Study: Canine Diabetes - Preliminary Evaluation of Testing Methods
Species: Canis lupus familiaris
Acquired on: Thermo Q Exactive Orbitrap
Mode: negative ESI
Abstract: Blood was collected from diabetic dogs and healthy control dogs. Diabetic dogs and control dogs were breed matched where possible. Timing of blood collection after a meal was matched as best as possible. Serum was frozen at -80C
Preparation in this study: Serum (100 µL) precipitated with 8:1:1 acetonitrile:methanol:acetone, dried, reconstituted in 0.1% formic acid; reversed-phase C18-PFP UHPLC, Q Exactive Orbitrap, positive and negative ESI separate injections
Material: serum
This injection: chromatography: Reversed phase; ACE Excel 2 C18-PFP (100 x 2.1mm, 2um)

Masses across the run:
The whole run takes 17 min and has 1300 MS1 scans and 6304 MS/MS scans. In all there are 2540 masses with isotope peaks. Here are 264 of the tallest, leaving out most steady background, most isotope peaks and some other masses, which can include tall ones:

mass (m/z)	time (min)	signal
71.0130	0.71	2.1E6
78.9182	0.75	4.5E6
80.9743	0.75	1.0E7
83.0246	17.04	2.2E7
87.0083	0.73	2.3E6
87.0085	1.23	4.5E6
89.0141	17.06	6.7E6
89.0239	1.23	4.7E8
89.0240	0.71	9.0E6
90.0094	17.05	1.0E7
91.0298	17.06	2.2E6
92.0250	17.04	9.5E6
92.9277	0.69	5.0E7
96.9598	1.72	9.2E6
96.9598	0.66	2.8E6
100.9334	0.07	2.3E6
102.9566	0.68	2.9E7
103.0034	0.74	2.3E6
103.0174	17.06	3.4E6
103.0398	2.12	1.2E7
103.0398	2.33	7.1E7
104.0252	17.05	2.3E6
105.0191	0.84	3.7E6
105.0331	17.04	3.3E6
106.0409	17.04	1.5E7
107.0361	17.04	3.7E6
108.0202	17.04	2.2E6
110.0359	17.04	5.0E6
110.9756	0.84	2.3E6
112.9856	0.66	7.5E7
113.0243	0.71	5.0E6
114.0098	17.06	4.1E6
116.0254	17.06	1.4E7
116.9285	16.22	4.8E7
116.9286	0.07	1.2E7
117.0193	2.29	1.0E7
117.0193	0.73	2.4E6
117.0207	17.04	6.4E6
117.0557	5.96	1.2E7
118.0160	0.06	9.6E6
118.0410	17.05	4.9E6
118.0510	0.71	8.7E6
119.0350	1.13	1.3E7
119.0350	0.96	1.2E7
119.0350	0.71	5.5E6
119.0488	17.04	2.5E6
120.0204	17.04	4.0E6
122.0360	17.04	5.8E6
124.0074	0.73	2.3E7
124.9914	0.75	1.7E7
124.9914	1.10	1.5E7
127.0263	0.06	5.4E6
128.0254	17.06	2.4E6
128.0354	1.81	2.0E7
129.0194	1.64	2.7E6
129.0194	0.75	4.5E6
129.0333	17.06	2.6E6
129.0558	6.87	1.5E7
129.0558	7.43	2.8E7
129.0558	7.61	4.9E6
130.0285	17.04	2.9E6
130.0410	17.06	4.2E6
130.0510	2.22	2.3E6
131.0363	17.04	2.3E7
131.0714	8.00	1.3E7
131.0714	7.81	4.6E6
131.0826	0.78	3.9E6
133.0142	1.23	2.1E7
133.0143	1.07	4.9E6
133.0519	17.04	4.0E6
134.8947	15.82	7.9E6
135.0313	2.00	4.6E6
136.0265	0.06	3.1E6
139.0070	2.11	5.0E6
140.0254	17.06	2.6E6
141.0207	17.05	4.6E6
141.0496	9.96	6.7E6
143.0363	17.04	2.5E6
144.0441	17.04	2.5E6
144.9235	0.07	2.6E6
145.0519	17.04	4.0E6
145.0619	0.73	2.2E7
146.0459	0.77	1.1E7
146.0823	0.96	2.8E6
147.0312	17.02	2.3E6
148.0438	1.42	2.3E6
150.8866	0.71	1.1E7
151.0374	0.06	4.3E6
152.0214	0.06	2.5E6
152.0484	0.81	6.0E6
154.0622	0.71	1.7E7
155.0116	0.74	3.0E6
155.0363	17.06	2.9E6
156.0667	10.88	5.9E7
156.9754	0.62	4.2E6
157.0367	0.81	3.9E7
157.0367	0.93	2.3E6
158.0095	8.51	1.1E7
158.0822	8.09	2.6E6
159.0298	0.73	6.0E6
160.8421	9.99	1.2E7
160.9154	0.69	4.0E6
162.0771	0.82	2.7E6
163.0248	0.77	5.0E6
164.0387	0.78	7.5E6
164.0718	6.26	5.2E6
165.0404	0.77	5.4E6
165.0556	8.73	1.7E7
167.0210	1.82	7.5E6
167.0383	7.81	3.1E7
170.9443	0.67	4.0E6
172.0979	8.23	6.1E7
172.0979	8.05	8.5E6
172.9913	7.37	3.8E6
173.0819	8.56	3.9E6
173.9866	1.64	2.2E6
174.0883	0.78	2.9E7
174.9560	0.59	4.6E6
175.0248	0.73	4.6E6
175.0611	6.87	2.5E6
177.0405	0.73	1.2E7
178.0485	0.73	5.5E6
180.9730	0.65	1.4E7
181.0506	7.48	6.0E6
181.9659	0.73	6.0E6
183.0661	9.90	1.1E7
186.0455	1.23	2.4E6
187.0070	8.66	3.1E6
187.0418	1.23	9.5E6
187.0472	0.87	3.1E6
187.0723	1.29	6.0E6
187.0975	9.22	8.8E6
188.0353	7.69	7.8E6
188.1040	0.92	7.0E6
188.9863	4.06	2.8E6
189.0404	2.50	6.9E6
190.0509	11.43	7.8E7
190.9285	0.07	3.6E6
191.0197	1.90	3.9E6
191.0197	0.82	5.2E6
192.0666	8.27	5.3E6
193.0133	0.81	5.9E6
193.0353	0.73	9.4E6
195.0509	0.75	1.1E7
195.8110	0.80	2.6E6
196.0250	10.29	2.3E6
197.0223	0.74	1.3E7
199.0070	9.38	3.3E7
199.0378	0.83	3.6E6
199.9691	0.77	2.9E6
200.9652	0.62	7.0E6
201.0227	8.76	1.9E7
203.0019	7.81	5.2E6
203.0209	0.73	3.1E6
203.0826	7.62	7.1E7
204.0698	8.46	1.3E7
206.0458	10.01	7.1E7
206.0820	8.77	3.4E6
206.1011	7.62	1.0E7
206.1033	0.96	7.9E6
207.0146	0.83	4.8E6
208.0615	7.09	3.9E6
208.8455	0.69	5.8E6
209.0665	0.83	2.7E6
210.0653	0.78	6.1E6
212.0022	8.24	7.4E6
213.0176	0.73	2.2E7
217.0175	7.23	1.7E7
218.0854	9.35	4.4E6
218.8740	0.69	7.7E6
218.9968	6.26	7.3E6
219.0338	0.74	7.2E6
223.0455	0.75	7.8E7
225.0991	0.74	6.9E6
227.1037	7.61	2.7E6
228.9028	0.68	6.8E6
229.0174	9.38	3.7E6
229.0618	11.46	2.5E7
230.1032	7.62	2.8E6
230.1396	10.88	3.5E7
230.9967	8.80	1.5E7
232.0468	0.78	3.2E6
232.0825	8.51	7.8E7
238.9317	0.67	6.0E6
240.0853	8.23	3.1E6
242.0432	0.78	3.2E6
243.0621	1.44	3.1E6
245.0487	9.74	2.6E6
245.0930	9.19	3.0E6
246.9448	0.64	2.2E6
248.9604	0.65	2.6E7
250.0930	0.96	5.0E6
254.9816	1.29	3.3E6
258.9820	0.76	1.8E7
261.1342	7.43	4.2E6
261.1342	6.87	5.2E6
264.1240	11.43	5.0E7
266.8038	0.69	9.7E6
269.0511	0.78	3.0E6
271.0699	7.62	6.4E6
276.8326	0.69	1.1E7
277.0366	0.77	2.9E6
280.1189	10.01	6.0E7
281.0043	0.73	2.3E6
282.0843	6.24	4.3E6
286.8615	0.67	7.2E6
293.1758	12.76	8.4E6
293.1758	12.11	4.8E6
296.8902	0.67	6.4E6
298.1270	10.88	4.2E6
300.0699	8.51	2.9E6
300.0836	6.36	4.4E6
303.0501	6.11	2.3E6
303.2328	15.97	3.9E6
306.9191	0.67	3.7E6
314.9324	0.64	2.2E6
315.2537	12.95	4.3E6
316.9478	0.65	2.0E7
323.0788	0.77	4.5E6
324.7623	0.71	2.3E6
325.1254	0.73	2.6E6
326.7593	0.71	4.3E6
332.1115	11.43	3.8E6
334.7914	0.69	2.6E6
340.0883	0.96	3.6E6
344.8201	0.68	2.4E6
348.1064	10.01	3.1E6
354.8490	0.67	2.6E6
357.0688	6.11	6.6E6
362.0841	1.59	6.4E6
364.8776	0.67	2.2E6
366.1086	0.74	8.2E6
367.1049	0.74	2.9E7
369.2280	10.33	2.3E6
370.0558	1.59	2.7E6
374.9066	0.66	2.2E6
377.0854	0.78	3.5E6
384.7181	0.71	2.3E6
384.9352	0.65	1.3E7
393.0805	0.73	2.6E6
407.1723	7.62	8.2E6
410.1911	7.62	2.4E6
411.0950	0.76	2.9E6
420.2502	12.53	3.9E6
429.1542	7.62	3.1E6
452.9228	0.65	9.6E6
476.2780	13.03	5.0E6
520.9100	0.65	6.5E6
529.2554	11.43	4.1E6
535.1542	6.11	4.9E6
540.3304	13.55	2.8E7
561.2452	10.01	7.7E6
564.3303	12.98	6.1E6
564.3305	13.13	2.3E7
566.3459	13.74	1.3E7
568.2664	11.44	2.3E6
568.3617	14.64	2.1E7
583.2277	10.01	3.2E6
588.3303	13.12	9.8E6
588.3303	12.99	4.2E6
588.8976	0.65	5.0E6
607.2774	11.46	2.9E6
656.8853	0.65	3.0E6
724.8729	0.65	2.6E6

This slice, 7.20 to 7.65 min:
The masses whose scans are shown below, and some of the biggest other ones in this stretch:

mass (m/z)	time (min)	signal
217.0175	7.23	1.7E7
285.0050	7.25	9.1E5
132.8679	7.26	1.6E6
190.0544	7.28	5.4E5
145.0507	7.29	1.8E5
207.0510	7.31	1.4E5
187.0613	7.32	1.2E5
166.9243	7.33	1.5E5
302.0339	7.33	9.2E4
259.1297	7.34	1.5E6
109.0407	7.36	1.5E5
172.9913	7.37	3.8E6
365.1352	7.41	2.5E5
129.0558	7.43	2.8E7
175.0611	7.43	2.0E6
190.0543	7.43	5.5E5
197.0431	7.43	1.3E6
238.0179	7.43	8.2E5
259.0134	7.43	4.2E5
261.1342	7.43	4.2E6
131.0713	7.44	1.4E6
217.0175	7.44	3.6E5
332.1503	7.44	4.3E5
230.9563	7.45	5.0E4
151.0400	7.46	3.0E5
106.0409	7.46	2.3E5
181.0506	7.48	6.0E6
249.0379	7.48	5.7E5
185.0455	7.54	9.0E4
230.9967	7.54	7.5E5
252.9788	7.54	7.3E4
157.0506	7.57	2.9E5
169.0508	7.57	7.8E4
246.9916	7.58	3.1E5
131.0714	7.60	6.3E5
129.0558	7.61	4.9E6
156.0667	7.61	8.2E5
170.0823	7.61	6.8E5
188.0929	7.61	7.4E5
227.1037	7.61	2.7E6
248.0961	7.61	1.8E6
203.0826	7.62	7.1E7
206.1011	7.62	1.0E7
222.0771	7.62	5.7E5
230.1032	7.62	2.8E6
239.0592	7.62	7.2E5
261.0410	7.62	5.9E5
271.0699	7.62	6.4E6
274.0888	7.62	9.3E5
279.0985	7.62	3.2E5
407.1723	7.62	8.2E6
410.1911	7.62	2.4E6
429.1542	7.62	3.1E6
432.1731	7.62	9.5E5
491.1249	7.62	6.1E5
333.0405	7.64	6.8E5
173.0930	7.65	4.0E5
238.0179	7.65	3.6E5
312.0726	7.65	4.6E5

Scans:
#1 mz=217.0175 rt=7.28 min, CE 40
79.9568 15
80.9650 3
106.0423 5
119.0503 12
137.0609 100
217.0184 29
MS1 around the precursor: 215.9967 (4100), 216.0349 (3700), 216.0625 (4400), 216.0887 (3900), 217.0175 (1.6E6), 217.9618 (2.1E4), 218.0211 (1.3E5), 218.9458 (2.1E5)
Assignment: Ion formula C8H9O5S-; adduct and structure open. Estimated probability 0.95.
Assigned peaks:
119.0503 = C8H7O-
137.0609 = C8H9O2-
217.0184 = C8H9O5S- precursor

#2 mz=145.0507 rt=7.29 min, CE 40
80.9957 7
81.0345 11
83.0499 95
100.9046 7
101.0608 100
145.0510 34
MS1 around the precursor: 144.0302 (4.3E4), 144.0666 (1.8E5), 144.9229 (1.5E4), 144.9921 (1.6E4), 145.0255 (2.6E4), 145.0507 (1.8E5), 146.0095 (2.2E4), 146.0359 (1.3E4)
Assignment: Ion formula C6H9O4-; adduct and structure open. Estimated probability 1.00.
Assigned peaks:
81.0345 = C5H5O-
83.0499 = C5H7O-
101.0608 = C5H9O2-
145.0510 = C6H9O4- precursor

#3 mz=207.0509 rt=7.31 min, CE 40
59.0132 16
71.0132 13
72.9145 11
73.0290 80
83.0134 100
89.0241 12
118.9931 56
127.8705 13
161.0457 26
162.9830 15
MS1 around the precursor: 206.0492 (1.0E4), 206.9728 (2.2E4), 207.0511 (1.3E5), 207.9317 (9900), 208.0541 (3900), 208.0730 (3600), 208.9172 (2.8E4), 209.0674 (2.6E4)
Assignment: Ion formula C7H11O7-; adduct and structure open. Estimated probability 1.00.
Assigned peaks:
59.0132 = C2H3O2-
71.0132 = C3H3O2-
73.0290 = C3H5O2-
83.0134 = C4H3O2-
89.0241 = C3H5O3-
161.0457 = C6H9O5-

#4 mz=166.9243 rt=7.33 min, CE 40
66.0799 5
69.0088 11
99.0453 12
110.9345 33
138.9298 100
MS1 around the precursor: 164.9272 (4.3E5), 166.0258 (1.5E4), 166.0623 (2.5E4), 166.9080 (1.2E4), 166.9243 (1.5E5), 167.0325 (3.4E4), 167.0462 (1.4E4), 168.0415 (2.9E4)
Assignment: Losses from the precursor: CO to 138.9298. No formula scored well. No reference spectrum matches.

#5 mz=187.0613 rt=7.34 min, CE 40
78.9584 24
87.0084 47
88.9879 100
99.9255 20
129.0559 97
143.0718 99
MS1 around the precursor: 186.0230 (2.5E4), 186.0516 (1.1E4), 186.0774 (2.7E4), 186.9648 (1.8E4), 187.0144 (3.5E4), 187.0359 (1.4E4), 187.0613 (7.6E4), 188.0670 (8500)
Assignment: Ion C8H11O5-, likely [M-H]- of C8H12O5; structure open. Estimated probability 0.96.
Assigned peaks:
87.0084 = C3H3O3-
88.9879 = C2HO4-
129.0559 = C6H9O3-
143.0718 = C7H11O3-

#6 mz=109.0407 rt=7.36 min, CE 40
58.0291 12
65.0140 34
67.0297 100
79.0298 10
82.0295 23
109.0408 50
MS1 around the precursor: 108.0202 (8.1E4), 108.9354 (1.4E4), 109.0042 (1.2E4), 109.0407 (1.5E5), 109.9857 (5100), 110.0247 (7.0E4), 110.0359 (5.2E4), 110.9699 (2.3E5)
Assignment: Ion C5H5N2O-, likely [M-H]- of C5H6N2O; structure open. Estimated probability 0.97.
Possible structures for C5H6N2O [M-H]- (probability):
N-[(Z)-2-cyanoethenyl]acetamide, CC(=O)NC=CC#N (43%)
N-(1-cyanoethenyl)acetamide, C=C(C#N)NC(C)=O (8%)
something else (49%)
Assigned peaks:
65.0140 = C3HN2-
67.0297 = C3H3N2-
79.0298 = C4H3N2-
82.0295 = C4H4NO-
109.0408 = C5H5N2O- precursor

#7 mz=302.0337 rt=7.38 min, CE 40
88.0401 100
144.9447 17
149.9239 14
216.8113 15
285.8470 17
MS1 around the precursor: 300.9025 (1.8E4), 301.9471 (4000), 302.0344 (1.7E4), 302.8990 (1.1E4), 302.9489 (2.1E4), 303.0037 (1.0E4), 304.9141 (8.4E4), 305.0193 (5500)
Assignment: Reads as inorganic or metal-containing ion. Estimated probability 0.65.

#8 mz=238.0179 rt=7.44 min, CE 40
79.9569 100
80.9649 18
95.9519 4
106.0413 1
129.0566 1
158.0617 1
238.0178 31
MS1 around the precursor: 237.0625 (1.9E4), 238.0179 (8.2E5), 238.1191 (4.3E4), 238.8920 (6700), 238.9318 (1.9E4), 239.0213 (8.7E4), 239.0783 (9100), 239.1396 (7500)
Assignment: Ion C10H8NO4S-, likely [M-H]- of C10H9NO4S; structure open. Estimated probability 1.00.
Assigned peaks:
80.9649 = HO3S-
238.0178 = C10H8NO4S- precursor

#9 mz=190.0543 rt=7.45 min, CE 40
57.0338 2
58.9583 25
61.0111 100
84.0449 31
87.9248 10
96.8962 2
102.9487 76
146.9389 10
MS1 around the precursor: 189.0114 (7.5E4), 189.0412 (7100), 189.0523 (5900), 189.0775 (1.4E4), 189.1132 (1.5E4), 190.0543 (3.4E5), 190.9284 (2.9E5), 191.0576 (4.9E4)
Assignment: Ion formula C7H12NO3S-; adduct and structure open. Estimated probability 0.99.
Assigned peaks:
61.0111 = C2H5S-
84.0449 = C4H6NO-

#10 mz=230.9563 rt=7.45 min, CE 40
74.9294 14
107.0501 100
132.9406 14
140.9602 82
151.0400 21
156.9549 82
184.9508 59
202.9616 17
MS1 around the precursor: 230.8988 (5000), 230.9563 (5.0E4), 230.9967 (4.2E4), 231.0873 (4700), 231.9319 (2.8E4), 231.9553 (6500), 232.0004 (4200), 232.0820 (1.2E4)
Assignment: Reads as inorganic or metal-containing ion. Estimated probability 0.80. The spectrum may be mixed.

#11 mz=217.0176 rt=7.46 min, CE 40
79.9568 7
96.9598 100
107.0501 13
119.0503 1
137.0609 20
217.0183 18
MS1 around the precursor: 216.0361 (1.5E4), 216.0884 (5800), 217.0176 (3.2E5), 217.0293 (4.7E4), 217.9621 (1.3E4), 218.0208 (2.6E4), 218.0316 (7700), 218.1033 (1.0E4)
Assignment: Ion C8H9O5S-, likely [M-H]- of C8H10O5S; structure open. Estimated probability 1.00.
Assigned peaks:
96.9598 = HO4S-
107.0501 = C7H7O-
137.0609 = C8H9O2-
217.0183 = C8H9O5S- precursor

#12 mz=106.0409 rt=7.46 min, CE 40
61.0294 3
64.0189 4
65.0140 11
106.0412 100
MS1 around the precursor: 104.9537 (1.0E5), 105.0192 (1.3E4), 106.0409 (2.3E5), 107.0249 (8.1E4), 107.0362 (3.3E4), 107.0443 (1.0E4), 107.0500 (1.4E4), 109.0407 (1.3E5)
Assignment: Ion C5H4N3-, likely [M-H]- of C5H5N3; structure open. Estimated probability 0.91.
Assigned peaks:
64.0189 = C4H2N-
65.0140 = C3HN2-
106.0412 = C5H4N3- precursor

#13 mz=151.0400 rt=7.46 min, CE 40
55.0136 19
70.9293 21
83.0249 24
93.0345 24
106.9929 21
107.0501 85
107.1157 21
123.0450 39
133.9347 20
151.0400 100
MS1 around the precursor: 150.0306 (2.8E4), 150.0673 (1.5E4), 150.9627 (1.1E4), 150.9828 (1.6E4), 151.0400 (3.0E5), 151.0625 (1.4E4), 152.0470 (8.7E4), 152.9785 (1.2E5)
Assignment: Ion C8H7O3-, likely [M-H]- of C8H8O3; structure open. Estimated probability 0.98.
Possible structures for C8H8O3 [M-H]- (probability):
P-Anisic acid, COc1ccc(C(=O)O)cc1 (30%)
4-hydroxyphenylacetic acid, O=C(O)Cc1ccc(O)cc1 (6%)
something else (64%)
Assigned peaks:
93.0345 = C6H5O-
107.0501 = C7H7O-
123.0450 = C7H7O2-
151.0400 = C8H7O3- precursor

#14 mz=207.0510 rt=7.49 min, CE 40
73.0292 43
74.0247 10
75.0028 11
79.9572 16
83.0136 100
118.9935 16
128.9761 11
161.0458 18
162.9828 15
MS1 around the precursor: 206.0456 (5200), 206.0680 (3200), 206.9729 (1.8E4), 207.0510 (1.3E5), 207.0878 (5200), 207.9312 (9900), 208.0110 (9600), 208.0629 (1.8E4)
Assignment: Ion formula C7H11O7-; adduct and structure open. Estimated probability 1.00.
Assigned peaks:
73.0292 = C3H5O2-
83.0136 = C4H3O2-
161.0458 = C6H9O5-

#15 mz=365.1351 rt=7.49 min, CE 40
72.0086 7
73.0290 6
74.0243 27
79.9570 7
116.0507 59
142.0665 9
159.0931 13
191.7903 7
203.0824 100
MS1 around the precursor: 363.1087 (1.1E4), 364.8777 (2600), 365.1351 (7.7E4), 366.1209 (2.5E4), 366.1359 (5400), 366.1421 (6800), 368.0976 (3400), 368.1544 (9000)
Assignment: Ion C17H21N2O7-, likely [M-H]- of C17H22N2O7; structure open. Estimated probability 0.92. Likely class: Carboxylic acids and derivatives.
Possible structures for C17H22N2O7 [M-H]- (probability):
1-beta-D-Glucopyranosyl-L-tryptophan, NC(Cc1cn(C2OC(CO)C(O)C(O)C2O)c2ccccc12)C(=O)O (7%)
N-(1-Deoxy-1-fructosyl)tryptophan, O=C(O)C(Cc1c[nH]c2ccccc12)NCC1(O)OC(CO)C(O)C1O (5%)
NC(Cc1c[nH]c2ccccc12)C(=O)OCC1OC(O)C(O)C(O)C1O (5%)
NC(Cc1c[nH]c2ccccc12)C(=O)OCC1OC(O)(CO)C(O)C1O (3%)
NC(Cc1c[nH]c2ccccc12)C(=O)OC1C(O)OC(CO)C(O)C1O (3%)
something else (77%)
Assigned peaks:
72.0086 = C2H2NO2-
73.0290 = C3H5O2-
74.0243 = C2H4NO2-
116.0507 = C8H6N-
142.0665 = C10H8N-
159.0931 = C10H11N2-
203.0824 = C11H11N2O2-

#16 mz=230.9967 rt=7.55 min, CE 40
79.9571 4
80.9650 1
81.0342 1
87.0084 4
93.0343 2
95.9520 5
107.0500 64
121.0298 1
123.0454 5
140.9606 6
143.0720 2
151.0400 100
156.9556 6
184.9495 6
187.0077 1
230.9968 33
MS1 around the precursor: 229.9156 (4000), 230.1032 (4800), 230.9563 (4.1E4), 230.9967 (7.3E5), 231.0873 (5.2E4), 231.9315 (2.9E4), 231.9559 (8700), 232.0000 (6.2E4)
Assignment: Tentatively 2-[4-(sulfooxy)phenyl]acetic acid, O=C(O)Cc1ccc(OS(=O)(=O)O)cc1 or a related isomer (C8H8O6S, [M-H]-). Estimated probability 0.52.
Possible structures for C8H8O6S [M-H]- (probability):
2-[4-(sulfooxy)phenyl]acetic acid, O=C(O)Cc1ccc(OS(=O)(=O)O)cc1 (41%)
2-Hydroxyphenylacetic acid sulfate, O=C(O)Cc1ccccc1OS(=O)(=O)O (3%)
something else (56%)
Assigned peaks:
107.0500 = C7H7O-
123.0454 = C7H7O2-
151.0400 = C8H7O3-
230.9968 = C8H7O6S- precursor

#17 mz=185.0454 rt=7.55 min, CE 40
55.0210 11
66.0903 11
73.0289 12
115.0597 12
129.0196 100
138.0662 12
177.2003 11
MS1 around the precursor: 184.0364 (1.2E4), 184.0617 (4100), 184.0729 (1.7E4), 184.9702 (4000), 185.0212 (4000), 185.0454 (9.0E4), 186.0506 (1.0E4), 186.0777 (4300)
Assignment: Tentative composition C8H9O5-. Estimated probability 0.74.
Possible structures for C8H10O5 [M-H]- (probability):
(5-ethyl-2-oxo-1,3-dioxol-4-yl) propanoate, CCC(=O)Oc1oc(=O)oc1CC (20%)
(3,4-dihydroxy-5-methylfuran-2-yl) propanoate, CCC(=O)Oc1oc(C)c(O)c1O (7%)
3-(1-hydroxyprop-2-enoxycarbonyl)but-3-enoic acid, C=CC(O)OC(=O)C(=C)CC(=O)O (3%)
something else (70%)
Assigned peaks:
73.0289 = C3H5O2-
129.0196 = C5H5O4-

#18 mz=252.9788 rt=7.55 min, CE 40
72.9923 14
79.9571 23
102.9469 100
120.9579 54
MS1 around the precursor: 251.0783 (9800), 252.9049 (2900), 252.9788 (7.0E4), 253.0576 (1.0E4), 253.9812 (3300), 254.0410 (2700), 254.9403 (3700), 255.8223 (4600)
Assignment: Elutes with scan 16, and together they fit one molecule, C8H8O6S, as [M-H]- there and [M+Na-2H]- here. So this ion is probably C8H6NaO6S-.
Assigned peaks:
72.9923 = C2HO3-
102.9469 = NaO3S-

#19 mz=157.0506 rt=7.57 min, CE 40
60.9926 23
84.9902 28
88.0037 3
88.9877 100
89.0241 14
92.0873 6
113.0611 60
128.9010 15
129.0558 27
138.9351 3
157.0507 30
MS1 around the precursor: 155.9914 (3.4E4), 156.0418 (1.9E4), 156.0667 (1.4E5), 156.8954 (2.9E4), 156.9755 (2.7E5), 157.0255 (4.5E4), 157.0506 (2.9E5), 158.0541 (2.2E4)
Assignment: Ion C7H9O4-, likely [M-H]- of C7H10O4; structure open. Estimated probability 0.93.
Assigned peaks:
60.9926 = CHO3-
88.9877 = C2HO4-
89.0241 = C3H5O3-
113.0611 = C6H9O2-
129.0558 = C6H9O3-
157.0507 = C7H9O4- precursor

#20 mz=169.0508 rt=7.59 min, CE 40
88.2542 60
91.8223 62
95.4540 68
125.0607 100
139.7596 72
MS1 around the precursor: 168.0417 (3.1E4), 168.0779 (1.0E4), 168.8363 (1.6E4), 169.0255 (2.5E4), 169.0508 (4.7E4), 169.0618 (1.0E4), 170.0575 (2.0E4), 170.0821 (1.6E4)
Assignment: Tentative composition C8H9O4-. Another ion of the same compound would help confirm this. Some main peaks are unassigned, so the spectrum may be mixed. The spectrum may be mixed.

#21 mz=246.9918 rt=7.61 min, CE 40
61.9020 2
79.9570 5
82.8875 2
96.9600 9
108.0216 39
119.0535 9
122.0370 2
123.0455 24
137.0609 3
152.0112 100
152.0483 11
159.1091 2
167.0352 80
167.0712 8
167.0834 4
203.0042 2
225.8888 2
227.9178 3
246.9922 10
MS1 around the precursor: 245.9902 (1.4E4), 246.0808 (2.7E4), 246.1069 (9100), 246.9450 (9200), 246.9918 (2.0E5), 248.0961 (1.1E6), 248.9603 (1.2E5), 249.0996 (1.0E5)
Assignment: Ion C8H7O7S-, likely [M-H]- of C8H8O7S; structure open. Estimated probability 0.98.
Possible structures for C8H8O7S [M-H]- (probability):
vanillic acid sulfateacid lactone, COc1cc(C(=O)O)ccc1OS(=O)(=O)O (19%)
4-methoxy-3-(sulfooxy)benzoic acid, COc1ccc(C(=O)O)cc1OS(=O)(=O)O (16%)
something else (65%)
Assigned peaks:
96.9600 = HO4S-
108.0216 = C6H4O2-•
123.0455 = C7H7O2-
152.0112 = C7H4O4-•
167.0352 = C8H7O4-
246.9922 = C8H7O7S- precursor

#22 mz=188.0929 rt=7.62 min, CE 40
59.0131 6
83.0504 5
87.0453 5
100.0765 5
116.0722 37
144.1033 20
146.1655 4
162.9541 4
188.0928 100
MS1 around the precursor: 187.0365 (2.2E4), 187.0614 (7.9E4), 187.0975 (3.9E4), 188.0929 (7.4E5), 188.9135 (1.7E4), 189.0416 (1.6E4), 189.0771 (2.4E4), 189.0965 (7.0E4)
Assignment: Ion C8H14NO4-, likely [M-H]- of C8H15NO4; structure open. Estimated probability 0.96. Likely class: Carboxylic acids and derivatives.
Possible structures for C8H15NO4 [M-H]- (probability):
N-Lactoyl-valine (N-Lac-Val), CC(O)C(=O)NC(C(=O)O)C(C)C (44%)
something else (56%)
Assigned peaks:
59.0131 = C2H3O2-
83.0504 = C5H7O-
87.0453 = C4H7O2-
100.0765 = C5H10NO-
116.0722 = C5H10NO2-
144.1033 = C7H14NO2-
188.0928 = C8H14NO4- precursor

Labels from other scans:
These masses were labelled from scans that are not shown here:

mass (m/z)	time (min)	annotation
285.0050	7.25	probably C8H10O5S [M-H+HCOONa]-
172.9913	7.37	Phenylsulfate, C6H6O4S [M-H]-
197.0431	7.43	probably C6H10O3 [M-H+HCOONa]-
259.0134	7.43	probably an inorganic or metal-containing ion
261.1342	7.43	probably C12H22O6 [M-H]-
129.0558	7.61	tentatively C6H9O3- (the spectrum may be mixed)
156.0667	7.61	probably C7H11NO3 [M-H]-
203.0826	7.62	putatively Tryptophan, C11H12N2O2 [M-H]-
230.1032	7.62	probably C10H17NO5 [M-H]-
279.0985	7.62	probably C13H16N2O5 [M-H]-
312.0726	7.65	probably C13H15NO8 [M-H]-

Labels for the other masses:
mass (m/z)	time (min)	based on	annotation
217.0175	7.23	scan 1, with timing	probably [M-H]- of the molecule that gives 285.0050 (C8H10O5S)
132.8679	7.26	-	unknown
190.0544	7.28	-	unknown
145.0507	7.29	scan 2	C6H9O4-
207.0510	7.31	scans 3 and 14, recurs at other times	C7H11O7- (perhaps background, or a peak's tail)
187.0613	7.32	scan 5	probably C8H12O5 [M-H]-
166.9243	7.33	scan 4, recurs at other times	unknown (perhaps background, or a peak's tail)
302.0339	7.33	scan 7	probably an inorganic or metal-containing ion
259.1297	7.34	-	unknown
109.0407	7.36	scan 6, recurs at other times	probably C5H6N2O [M-H]- (perhaps background, or a peak's tail)
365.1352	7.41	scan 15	probably C17H22N2O7 [M-H]-
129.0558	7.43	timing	probably [M-H]- of the molecule that gives 197.0431 (C6H10O3)
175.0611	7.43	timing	probably [M+HCOO]- of the molecule that gives 197.0431 (C6H10O3)
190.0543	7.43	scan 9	C7H12NO3S-
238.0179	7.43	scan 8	probably C10H9NO4S [M-H]-
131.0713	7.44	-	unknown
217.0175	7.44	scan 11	probably C8H10O5S [M-H]-
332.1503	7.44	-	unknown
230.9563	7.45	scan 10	probably an inorganic or metal-containing ion
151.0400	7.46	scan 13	probably C8H8O3 [M-H]-
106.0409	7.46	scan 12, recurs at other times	probably C5H5N3 [M-H]- (perhaps background, or a peak's tail)
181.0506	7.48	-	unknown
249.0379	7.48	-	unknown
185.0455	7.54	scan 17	tentatively C8H9O5-
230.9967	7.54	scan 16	tentatively 2-[4-(sulfooxy)phenyl]acetic acid or an isomer, C8H8O6S [M-H]-
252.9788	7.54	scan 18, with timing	probably [M+Na-2H]- of the molecule that gives 230.9967 (tentatively 2-[4-(sulfooxy)phenyl]acetic acid or an isomer)
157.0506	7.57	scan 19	probably C7H10O4 [M-H]-
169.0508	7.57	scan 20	tentatively C8H9O4- (the spectrum may be mixed)
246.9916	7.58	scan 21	probably C8H8O7S [M-H]-
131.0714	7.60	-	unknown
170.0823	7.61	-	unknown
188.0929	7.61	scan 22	probably C8H15NO4 [M-H]-
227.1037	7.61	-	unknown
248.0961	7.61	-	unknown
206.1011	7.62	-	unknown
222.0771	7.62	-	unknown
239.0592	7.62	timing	probably [M+Cl]- of the molecule that gives 203.0826 (putatively Tryptophan)
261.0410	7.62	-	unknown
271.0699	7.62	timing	probably [M-H+HCOONa]- of the molecule that gives 203.0826 (putatively Tryptophan)
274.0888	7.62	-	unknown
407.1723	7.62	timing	probably [2M-H]- of the molecule that gives 203.0826 (putatively Tryptophan)
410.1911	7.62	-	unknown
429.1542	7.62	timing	probably [2M+Na-2H]- of the molecule that gives 203.0826 (putatively Tryptophan)
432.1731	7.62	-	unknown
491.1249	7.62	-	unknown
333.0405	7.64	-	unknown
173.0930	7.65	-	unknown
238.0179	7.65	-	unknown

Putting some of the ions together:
- At 7.25 min, 2 masses probably come from one molecule, C8H10O5S: 285.0050 [M-H+HCOONa]- and 217.0175 [M-H]-.
- At 7.43 min, 3 masses probably come from one molecule, C6H10O3: 197.0431 [M-H+HCOONa]-, 129.0558 [M-H]- and 175.0611 [M+HCOO]-.
- At 7.54 min, 2 masses probably come from one molecule, tentatively 2-[4-(sulfooxy)phenyl]acetic acid or an isomer (C8H8O6S): 230.9967 [M-H]- and 252.9788 [M+Na-2H]-.
- At 7.62 min, 5 masses probably come from one molecule, putatively Tryptophan (C11H12N2O2): 203.0826 [M-H]-, 239.0592 [M+Cl]-, 271.0699 [M-H+HCOONa]-, 407.1723 [2M-H]- and 429.1542 [2M+Na-2H]-.